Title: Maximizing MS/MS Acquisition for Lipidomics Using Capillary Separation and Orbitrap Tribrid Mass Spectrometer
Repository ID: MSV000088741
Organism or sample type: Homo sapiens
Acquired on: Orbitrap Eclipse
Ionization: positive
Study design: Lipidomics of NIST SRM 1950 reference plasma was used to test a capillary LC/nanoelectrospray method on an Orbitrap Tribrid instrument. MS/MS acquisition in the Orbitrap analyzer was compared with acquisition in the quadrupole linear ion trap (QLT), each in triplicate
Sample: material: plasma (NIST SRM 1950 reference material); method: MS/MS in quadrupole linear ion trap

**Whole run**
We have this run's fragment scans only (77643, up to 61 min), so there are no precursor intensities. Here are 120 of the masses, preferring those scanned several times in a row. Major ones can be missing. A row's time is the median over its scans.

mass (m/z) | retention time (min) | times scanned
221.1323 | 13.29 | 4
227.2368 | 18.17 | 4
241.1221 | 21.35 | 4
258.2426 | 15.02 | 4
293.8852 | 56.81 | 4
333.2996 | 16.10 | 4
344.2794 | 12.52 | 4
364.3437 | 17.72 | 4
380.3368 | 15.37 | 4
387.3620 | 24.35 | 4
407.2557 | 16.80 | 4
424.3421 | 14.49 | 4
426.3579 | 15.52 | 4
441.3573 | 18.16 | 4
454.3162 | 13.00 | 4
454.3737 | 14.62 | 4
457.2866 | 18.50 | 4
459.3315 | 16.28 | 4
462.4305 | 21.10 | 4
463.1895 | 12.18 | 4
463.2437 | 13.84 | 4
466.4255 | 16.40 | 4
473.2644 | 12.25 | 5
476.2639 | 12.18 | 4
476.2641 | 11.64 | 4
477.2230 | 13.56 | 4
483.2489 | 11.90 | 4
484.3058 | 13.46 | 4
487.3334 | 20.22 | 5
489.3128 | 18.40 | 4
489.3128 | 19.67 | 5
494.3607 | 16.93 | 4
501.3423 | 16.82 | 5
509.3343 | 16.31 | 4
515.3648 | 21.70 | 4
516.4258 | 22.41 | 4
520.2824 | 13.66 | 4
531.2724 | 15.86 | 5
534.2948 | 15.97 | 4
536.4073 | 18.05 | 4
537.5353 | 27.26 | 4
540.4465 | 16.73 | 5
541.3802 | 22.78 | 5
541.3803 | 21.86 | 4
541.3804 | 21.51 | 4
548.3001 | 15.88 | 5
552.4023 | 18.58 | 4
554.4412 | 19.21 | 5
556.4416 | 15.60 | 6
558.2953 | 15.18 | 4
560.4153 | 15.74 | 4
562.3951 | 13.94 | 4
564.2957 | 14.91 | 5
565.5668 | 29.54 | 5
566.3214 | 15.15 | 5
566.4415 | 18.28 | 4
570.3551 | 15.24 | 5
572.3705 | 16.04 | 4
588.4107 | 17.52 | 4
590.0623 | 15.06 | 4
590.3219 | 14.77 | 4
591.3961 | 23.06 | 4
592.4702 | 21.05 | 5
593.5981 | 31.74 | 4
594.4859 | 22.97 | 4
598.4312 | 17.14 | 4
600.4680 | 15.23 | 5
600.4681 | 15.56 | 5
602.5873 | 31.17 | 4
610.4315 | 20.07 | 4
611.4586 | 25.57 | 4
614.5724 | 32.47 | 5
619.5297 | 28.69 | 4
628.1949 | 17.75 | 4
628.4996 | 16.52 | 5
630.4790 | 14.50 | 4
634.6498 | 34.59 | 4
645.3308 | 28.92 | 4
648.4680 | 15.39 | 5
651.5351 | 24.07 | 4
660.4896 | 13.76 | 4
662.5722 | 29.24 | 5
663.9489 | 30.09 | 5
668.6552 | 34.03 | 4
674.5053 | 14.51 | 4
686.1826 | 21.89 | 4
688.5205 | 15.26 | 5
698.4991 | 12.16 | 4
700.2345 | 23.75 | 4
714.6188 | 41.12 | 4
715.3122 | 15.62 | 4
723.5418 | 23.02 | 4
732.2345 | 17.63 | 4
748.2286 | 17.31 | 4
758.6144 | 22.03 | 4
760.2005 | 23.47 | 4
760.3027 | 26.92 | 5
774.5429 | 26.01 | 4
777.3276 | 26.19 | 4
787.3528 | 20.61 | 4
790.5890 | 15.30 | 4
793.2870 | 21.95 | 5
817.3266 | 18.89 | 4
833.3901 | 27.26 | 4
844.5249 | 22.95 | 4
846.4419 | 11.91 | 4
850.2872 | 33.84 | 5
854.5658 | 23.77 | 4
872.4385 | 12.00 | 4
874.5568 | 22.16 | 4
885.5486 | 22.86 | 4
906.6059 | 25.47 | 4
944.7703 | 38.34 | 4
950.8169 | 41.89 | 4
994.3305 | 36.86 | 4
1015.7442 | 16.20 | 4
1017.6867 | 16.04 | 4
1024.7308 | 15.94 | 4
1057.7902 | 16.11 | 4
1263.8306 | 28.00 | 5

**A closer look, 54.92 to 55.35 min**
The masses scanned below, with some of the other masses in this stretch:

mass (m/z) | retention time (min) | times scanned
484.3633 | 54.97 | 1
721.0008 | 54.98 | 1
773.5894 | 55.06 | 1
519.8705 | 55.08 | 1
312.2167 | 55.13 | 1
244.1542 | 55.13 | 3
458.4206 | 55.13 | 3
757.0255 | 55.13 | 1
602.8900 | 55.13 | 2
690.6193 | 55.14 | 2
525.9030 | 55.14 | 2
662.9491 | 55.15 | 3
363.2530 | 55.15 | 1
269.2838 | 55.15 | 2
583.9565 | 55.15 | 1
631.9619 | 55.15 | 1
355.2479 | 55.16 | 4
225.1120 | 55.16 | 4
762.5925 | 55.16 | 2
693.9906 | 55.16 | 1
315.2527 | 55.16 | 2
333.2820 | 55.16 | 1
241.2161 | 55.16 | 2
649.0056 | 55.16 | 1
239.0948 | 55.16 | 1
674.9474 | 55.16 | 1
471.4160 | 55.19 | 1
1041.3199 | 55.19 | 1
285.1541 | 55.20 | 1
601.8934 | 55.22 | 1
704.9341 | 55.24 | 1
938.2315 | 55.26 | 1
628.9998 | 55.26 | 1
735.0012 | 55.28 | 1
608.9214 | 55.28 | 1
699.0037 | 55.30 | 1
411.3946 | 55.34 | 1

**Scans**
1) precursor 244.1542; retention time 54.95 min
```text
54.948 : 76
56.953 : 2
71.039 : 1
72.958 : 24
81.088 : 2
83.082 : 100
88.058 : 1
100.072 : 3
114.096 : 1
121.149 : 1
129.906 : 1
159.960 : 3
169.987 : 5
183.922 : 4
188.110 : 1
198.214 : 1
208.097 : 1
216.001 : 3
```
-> Ion formula C12H22NO4+; adduct and structure open. A better scan would help confirm this. Much of the strong signal is not assigned to this ion.

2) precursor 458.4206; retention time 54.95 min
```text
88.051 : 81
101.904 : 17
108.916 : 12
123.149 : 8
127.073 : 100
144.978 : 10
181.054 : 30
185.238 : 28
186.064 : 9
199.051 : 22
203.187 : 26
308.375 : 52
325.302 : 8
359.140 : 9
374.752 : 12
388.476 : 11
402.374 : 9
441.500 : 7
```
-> Best ion formula, uncertain: C27H56NO4+.

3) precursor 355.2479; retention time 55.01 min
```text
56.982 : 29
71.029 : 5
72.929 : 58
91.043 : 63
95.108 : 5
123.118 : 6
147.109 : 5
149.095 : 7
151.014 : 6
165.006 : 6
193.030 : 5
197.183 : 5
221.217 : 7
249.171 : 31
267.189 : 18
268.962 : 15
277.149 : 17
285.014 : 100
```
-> Best ion formula, uncertain: C20H35O5+. Another ion of the same compound would help confirm this. Much of the strong signal is not assigned to this ion.

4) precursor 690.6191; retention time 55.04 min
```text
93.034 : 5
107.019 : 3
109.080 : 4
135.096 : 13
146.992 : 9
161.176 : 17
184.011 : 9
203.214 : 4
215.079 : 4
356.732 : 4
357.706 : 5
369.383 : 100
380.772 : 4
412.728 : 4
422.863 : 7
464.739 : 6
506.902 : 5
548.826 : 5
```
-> Best ion formula, uncertain: C47H80NO2+. A better scan would help confirm this. Much of the strong signal is not assigned to this ion.

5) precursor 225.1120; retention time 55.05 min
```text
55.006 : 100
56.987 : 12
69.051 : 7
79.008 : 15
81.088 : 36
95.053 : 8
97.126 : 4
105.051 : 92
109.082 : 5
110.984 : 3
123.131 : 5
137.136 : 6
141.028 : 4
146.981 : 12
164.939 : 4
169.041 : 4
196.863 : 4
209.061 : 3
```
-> Ion formula C12H17O4+; adduct and structure open. A better scan would help confirm this.

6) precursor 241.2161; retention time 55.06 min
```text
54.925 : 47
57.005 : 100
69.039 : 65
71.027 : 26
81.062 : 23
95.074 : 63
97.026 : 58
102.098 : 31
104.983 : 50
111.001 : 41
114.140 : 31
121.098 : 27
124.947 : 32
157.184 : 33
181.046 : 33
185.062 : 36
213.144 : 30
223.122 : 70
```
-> Best ion formula, uncertain: C15H29O2+. Much of the strong signal is not assigned to this ion.

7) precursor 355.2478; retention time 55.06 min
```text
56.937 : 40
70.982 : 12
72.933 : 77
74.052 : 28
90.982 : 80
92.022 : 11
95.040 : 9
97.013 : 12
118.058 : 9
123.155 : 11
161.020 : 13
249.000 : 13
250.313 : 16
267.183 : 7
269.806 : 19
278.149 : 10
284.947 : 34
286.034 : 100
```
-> Best ion formula, uncertain: C20H35O5+. Another ion of the same compound would help confirm this. Much of the strong signal is not assigned to this ion.

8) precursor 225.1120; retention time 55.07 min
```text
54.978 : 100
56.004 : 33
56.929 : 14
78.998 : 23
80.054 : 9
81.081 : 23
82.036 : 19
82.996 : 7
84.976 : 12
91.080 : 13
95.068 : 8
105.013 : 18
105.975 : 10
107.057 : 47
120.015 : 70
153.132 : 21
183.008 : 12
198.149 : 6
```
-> Ion formula C12H17O4+; adduct and structure open. A better scan would help confirm this. Much of the strong signal is not assigned to this ion.

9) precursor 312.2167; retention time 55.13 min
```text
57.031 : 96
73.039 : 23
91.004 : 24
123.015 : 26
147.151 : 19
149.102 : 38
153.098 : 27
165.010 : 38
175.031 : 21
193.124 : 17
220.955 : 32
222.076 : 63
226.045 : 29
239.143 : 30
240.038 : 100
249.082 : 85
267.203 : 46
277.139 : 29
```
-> Best ion formula, uncertain: C17H30NO4+. Much of the strong signal is not assigned to this ion.

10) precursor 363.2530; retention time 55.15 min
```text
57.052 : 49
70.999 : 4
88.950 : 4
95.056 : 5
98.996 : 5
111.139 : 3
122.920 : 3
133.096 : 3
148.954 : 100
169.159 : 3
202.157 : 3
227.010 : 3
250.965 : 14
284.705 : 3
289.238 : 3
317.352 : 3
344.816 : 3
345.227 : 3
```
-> Best ion formula, uncertain: C22H35O4+. Much of the strong signal is not assigned to this ion.

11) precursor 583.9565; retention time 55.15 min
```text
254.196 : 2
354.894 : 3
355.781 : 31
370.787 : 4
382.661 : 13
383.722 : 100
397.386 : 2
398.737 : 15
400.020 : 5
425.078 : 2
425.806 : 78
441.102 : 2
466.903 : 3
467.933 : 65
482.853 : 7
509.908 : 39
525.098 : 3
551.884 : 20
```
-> Likely inorganic or metal-containing ion.

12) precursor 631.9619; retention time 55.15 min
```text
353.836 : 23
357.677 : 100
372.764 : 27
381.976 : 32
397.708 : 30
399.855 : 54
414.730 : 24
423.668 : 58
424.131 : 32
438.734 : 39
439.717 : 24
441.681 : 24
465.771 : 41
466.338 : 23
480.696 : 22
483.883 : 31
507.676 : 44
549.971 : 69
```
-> Likely inorganic or metal-containing ion.

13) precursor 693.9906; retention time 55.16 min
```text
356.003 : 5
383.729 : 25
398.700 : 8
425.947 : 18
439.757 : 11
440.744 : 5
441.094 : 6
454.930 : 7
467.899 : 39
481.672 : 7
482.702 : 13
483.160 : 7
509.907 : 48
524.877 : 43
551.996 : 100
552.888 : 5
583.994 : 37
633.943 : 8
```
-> Likely inorganic or metal-containing ion.

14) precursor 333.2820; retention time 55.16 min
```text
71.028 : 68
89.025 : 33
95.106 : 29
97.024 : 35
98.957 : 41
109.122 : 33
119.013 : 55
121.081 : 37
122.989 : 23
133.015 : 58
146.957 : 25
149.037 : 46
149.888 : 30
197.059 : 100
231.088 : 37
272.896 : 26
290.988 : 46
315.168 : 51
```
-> Unknown.

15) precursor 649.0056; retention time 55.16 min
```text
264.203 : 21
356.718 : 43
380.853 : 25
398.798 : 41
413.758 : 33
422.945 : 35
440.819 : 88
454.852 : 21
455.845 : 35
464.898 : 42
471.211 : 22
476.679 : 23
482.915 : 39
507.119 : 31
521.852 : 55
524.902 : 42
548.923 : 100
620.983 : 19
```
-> Likely inorganic or metal-containing ion.

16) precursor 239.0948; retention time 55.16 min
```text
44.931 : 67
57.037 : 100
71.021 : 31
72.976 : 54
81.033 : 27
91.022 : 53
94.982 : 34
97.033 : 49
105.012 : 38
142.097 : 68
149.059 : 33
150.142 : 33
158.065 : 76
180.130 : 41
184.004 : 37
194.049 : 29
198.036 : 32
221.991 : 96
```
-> No confident match or formula.

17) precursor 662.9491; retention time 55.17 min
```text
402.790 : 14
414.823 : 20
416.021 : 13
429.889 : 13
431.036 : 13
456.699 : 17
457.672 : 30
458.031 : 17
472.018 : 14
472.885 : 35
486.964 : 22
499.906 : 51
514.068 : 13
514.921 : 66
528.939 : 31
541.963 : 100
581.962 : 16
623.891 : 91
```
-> Likely inorganic or metal-containing ion.

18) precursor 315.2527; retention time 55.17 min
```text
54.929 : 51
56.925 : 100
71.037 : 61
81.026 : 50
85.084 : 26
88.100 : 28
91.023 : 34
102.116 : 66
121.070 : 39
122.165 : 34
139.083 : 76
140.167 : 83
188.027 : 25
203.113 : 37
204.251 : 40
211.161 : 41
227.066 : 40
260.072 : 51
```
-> Best ion formula, uncertain: C18H35O4+. Much of the strong signal is not assigned to this ion.

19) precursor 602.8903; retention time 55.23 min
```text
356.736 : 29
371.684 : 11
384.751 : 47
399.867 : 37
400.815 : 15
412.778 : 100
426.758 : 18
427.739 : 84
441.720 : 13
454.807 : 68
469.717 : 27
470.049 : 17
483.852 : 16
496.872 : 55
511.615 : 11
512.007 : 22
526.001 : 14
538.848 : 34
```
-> Likely inorganic or metal-containing ion.

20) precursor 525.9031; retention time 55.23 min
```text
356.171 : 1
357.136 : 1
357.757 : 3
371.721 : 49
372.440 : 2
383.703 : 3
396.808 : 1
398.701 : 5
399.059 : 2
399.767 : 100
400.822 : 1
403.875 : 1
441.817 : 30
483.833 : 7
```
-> Likely inorganic or metal-containing ion.

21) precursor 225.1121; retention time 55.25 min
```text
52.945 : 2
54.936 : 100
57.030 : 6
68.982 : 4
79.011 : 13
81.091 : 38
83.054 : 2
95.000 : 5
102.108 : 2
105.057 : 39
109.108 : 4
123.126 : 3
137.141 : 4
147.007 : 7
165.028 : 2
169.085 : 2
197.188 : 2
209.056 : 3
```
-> Ion formula C12H17O4+; adduct and structure open. A better scan would help confirm this.

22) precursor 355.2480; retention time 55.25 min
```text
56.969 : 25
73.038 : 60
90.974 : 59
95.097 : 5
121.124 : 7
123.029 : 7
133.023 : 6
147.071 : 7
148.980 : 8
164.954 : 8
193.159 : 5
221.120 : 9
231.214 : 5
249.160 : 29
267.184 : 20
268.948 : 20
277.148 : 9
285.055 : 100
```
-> Best ion formula, uncertain: C20H35O5+. Another ion of the same compound would help confirm this. Much of the strong signal is not assigned to this ion.

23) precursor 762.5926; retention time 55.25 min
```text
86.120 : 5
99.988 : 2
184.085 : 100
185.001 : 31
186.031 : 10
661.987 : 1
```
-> A weak lead: PC 34:1, C42H82NO8P, [M+H]+. The selected precursor is its M+2 isotope peak.

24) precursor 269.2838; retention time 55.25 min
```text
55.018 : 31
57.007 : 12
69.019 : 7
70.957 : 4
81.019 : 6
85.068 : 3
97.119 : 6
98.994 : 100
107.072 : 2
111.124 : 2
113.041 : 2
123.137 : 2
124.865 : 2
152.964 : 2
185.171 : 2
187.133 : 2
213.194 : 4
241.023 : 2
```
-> Best ion formula, uncertain: C18H37O+. Much of the strong signal is not assigned to this ion.

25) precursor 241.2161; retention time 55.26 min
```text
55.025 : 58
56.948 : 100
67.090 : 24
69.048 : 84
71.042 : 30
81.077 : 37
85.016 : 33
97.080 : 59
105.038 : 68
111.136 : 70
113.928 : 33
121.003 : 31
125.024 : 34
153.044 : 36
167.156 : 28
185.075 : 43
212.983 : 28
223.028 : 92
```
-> Best ion formula, uncertain: C15H29O2+. Much of the strong signal is not assigned to this ion.

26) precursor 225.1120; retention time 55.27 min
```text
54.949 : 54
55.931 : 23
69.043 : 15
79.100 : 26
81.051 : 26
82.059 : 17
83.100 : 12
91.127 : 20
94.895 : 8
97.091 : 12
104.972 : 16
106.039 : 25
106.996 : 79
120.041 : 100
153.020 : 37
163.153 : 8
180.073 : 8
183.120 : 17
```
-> Best ion formula, uncertain: C12H17O4+. Much of the strong signal is not assigned to this ion.

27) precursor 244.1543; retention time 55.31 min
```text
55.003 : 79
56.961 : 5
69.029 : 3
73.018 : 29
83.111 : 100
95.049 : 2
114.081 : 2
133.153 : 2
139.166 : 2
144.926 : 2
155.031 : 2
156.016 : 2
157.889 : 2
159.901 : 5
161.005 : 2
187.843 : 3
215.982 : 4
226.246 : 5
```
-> Best ion formula, uncertain: C12H22NO4+. Much of the strong signal is not assigned to this ion.

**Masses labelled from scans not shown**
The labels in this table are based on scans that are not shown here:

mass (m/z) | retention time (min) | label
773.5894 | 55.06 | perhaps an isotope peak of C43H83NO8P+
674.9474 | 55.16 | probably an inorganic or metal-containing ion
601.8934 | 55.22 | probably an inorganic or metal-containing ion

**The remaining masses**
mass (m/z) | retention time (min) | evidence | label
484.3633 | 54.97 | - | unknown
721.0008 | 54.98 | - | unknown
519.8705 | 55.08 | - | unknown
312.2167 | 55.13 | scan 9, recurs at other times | tentatively C17H30NO4+ (the spectrum may be mixed) (perhaps background, or a peak's tail)
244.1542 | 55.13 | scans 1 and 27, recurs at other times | probably C12H22NO4+ (the spectrum may be mixed) (perhaps background, or a peak's tail)
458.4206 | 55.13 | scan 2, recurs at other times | tentatively C27H56NO4+ (perhaps background, or a peak's tail)
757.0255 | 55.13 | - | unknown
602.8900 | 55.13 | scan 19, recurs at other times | probably an inorganic or metal-containing ion (perhaps background, or a peak's tail)
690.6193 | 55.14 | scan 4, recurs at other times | tentatively C47H80NO2+ (the spectrum may be mixed) (perhaps background, or a peak's tail)
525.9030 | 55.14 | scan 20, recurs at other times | probably an inorganic or metal-containing ion (perhaps background, or a peak's tail)
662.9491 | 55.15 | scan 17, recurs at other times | probably an inorganic or metal-containing ion (perhaps background, or a peak's tail)
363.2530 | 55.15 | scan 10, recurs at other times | tentatively C22H35O4+ (the spectrum may be mixed) (perhaps background, or a peak's tail)
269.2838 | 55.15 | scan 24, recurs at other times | tentatively C18H37O+ (the spectrum may be mixed) (perhaps background, or a peak's tail)
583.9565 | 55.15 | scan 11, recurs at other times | probably an inorganic or metal-containing ion (perhaps background, or a peak's tail)
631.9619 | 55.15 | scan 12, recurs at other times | probably an inorganic or metal-containing ion (perhaps background, or a peak's tail)
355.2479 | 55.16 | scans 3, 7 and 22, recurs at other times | tentatively C20H35O5+ (the spectrum may be mixed) (perhaps background, or a peak's tail)
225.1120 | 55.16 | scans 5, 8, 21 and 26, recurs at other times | probably C12H17O4+ (perhaps background, or a peak's tail)
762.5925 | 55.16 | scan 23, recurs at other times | perhaps an isotope peak of C42H83NO8P+ (perhaps background, or a peak's tail)
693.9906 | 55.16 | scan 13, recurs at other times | probably an inorganic or metal-containing ion (perhaps background, or a peak's tail)
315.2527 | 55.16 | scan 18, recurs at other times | tentatively C18H35O4+ (the spectrum may be mixed) (perhaps background, or a peak's tail)
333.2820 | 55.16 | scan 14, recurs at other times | unknown (perhaps background, or a peak's tail)
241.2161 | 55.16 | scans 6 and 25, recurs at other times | tentatively C15H29O2+ (the spectrum may be mixed) (perhaps background, or a peak's tail)
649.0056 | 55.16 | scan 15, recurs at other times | probably an inorganic or metal-containing ion (perhaps background, or a peak's tail)
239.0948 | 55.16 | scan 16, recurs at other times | unknown (perhaps background, or a peak's tail)
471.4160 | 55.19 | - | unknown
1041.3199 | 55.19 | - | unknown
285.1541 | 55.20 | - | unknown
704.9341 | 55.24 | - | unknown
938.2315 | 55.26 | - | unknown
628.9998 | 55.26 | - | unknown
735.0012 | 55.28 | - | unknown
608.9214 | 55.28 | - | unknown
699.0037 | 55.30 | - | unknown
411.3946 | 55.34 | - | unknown